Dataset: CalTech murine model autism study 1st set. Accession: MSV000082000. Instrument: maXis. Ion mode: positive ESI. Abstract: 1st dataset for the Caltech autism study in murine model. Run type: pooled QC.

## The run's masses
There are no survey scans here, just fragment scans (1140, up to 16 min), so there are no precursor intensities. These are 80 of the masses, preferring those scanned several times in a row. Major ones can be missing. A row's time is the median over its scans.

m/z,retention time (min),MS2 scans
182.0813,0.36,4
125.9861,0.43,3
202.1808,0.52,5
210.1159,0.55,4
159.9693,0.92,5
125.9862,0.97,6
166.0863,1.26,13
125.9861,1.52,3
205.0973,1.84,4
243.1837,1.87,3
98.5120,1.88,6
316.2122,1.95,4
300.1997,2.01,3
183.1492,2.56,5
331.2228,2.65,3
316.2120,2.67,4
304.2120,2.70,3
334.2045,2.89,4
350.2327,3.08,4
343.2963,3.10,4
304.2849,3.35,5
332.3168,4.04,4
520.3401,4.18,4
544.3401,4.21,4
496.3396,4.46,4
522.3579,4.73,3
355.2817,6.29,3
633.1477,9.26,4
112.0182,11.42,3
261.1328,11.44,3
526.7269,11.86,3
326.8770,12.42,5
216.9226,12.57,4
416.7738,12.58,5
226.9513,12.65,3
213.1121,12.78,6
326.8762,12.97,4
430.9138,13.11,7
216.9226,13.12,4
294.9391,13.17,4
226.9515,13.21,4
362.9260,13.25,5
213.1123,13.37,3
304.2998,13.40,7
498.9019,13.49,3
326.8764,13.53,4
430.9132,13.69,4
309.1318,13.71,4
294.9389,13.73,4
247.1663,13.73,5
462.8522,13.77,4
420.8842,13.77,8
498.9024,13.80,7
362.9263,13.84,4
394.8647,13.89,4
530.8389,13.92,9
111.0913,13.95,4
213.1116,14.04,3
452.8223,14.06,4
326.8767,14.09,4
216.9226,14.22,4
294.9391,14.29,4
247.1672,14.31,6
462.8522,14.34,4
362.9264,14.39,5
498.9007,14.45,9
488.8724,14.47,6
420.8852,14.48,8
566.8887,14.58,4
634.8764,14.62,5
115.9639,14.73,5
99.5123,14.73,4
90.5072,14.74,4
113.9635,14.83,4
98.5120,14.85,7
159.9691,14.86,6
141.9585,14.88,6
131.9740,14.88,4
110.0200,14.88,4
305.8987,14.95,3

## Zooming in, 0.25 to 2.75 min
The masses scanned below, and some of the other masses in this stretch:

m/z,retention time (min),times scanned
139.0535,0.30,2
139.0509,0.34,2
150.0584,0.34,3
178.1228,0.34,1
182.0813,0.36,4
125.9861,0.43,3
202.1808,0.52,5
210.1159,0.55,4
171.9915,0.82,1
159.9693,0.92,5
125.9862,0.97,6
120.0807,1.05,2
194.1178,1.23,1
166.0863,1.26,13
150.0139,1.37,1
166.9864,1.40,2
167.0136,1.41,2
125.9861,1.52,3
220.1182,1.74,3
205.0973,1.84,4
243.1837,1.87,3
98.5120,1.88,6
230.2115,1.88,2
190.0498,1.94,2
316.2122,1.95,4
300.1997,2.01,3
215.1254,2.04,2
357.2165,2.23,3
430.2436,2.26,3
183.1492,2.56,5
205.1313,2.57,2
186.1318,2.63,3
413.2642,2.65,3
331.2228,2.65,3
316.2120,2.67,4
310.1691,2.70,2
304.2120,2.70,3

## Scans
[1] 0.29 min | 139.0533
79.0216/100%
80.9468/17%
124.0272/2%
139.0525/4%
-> Likely formula C3H10N2O2S ([M+H]+, ion C3H11N2O2S+).
Peaks:
139.0525: C3H11N2O2S+ precursor
79.0216: C2H7OS+ (CH4N2O lost)

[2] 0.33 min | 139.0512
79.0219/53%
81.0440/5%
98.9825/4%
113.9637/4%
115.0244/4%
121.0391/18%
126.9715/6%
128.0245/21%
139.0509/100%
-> Ion formula probably C4H12O3P+.

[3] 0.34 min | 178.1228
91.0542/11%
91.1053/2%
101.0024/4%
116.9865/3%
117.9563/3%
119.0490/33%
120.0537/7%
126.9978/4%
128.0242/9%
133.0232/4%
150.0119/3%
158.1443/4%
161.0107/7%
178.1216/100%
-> Composition C11H16NO+; not identified further.
Peaks:
178.1216: C11H16NO+ precursor
119.0490: C8H7O+ (C3H9N lost)
91.0542: C7H7+ (C4H9NO lost)

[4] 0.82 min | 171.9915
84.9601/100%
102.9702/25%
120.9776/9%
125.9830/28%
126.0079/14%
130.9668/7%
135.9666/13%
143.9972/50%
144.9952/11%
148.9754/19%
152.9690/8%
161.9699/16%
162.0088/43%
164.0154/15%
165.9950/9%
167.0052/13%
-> Likely inorganic or metal-containing ion.

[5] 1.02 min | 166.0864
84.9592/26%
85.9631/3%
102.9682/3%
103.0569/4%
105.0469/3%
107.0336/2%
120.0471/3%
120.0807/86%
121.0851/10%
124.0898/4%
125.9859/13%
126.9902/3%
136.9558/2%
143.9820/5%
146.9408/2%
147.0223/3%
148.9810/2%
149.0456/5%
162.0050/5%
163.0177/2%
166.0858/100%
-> Composition C9H12NO2+; not identified further.
Peaks:
166.0858: C9H12NO2+ precursor
120.0807: C8H10N+ (CH2O2 lost)

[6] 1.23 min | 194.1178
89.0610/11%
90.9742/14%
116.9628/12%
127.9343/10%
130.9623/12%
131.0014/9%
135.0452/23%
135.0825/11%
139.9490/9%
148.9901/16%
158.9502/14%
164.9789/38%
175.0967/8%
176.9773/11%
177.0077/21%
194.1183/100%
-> Ion formula probably C11H16NO2+. A better scan would help confirm this.

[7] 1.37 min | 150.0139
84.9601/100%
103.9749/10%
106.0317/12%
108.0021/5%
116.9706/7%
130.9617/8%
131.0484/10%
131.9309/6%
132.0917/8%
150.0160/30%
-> Likely inorganic or metal-containing ion. A better scan would help confirm this.

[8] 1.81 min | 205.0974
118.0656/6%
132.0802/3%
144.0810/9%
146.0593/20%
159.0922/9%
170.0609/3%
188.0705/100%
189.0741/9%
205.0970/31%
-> Tryptophan, C11H12N2O2, [M+H]+, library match (level 2). SMILES NC(Cc1c[nH]c2ccccc12)C(=O)O The isomer O=C(O)CNCc1c[nH]c2ccccc12 fits about as well. Compound class: Indoles and derivatives.
Peaks:
205.0970: C11H13N2O2+ precursor
188.0705: C11H10NO2+ (NH3 lost)
159.0922: C10H11N2+ (CH2O2 lost)
146.0593: C9H8NO+ (C2H5NO lost)
144.0810: C10H10N+ (CH3NO2 lost)
132.0802: C9H10N+ (C2H3NO2 lost)
118.0656: C8H8N+ (C3H5NO2 lost)

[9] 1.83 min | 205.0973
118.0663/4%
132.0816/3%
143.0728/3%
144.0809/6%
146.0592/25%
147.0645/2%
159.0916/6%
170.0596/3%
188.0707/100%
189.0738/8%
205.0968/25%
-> C11H12N2O2, seen as [M+H]+. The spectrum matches Tryptophan, NC(Cc1c[nH]c2ccccc12)C(=O)O (MSI level 2). The isomer O=C(O)CNCc1c[nH]c2ccccc12 fits about as well. Compound class: Organoheterocyclic compounds / Indoles and derivatives.
Peaks:
205.0968: C11H13N2O2+ precursor
188.0707: C11H10NO2+ (NH3 lost)
170.0596: C11H8NO+ (H2O + NH3 lost)
159.0916: C10H11N2+ (CH2O2 lost)
146.0592: C9H8NO+ (C2H5NO lost)
144.0809: C10H10N+ (CH3NO2 lost)

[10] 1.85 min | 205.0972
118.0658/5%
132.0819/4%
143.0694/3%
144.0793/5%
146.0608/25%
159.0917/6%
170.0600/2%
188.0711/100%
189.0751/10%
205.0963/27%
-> [M+H]+, C11H12N2O2, NC(Cc1c[nH]c2ccccc12)C(=O)O, Tryptophan [level 2] Ambiguous: O=C(O)CNCc1c[nH]c2ccccc12 fits too. Class: Indoles and derivatives.
Peaks:
205.0963: C11H13N2O2+ precursor
188.0711: C11H10NO2+ (NH3 lost)
170.0600: C11H8NO+ (H2O + NH3 lost)
159.0917: C10H11N2+ (CH2O2 lost)
144.0793: C10H10N+ (CH3NO2 lost)
118.0658: C8H8N+ (C3H5NO2 lost)

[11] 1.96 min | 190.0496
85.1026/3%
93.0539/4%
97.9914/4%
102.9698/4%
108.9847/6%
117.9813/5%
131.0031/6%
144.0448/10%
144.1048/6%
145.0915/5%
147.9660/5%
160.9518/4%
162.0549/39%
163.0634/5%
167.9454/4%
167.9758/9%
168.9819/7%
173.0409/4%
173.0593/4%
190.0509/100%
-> Mass differences fit CO to 162.0549, CH2O2 to 144.0448. Candidate ion formulas, none certain: C10H8NO3+ 0.30. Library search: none.

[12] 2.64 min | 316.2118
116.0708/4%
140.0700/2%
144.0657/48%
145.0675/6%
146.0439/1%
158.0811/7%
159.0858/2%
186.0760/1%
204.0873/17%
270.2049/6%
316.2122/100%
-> Likely formula C16H29NO5 ([M+H]+, ion C16H30NO5+). Likely class: Carboxylic acids and derivatives.
Peaks:
316.2122: C16H30NO5+ precursor
270.2049: C15H28NO3+ (CH2O2 lost)
204.0873: C8H14NO5+
158.0811: C7H12NO3+
144.0657: C6H10NO3+
140.0700: C7H10NO2+
116.0708: C5H10NO2+

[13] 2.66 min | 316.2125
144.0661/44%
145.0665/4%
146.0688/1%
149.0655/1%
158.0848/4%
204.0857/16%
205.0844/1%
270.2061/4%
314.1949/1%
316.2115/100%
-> Likely formula C16H29NO5 ([M+H]+, ion C16H30NO5+). Likely class: Carboxylic acids and derivatives.
Peaks:
316.2115: C16H30NO5+ precursor
270.2061: C15H28NO3+ (CH2O2 lost)
204.0857: C8H14NO5+
144.0661: C6H10NO3+

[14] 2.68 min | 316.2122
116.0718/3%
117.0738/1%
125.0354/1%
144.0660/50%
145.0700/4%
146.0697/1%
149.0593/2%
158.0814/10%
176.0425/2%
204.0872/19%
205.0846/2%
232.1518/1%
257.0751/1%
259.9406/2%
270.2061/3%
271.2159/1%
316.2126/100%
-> Likely formula C16H29NO5 ([M+H]+, ion C16H30NO5+). Likely class: Carboxylic acids and derivatives.
Peaks:
316.2126: C16H30NO5+ precursor
270.2061: C15H28NO3+ (CH2O2 lost)
204.0872: C8H14NO5+
158.0814: C7H12NO3+
144.0660: C6H10NO3+

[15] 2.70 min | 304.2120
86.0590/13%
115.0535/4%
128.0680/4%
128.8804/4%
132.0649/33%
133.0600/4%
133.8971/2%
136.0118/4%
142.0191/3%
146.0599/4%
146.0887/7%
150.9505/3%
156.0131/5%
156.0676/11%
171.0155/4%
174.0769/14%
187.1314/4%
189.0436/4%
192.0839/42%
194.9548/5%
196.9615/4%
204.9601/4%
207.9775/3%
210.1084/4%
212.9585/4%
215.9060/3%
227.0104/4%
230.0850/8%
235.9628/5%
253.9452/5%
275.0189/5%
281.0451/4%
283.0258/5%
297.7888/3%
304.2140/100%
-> No confident formula. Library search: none.

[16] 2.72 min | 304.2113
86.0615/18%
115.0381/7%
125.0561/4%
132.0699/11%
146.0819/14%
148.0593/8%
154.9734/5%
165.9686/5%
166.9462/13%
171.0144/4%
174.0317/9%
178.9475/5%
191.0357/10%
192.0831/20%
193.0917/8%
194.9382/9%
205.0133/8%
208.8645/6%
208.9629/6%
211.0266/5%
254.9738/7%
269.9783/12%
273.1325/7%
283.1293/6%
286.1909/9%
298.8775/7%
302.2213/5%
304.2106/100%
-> Composition C15H30NO5+; not identified further. A better scan would help confirm this.

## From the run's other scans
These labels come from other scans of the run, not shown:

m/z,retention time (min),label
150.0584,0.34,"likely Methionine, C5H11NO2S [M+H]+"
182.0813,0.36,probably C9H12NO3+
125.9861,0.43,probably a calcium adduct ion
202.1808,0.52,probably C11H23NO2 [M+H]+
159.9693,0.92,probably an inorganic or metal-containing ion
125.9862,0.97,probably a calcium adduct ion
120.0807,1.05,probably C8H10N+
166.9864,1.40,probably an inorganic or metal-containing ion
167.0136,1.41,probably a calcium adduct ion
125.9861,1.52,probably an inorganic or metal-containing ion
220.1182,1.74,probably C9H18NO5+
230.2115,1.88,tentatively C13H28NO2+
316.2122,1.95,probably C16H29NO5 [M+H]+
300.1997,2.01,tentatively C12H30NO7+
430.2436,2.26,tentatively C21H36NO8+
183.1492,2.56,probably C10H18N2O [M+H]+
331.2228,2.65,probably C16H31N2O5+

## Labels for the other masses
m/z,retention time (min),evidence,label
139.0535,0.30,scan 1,probably C3H10N2O2S [M+H]+
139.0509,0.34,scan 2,tentatively C4H12O3P+
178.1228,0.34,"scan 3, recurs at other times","C11H16NO+ (perhaps background, or a peak's tail)"
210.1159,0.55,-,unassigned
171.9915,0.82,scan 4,probably an inorganic or metal-containing ion
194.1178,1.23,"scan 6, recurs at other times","tentatively C11H16NO2+ (perhaps background, or a peak's tail)"
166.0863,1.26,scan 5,C9H12NO2+
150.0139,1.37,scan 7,probably an inorganic or metal-containing ion
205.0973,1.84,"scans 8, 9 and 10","putatively Tryptophan or an isomer, C11H12N2O2 [M+H]+"
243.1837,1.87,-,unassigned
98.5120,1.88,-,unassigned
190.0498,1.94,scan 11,unassigned
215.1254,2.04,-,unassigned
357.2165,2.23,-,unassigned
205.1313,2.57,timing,probably [M+Na]+ of the molecule that gives 183.1492 (C10H18N2O)
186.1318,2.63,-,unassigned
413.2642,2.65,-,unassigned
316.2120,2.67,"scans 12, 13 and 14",probably C16H29NO5 [M+H]+
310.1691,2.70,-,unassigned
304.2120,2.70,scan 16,probably C15H30NO5+

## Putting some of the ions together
- At 2.56 min, 2 masses probably come from one molecule, C10H18N2O: 183.1492 [M+H]+ and 205.1313 [M+Na]+.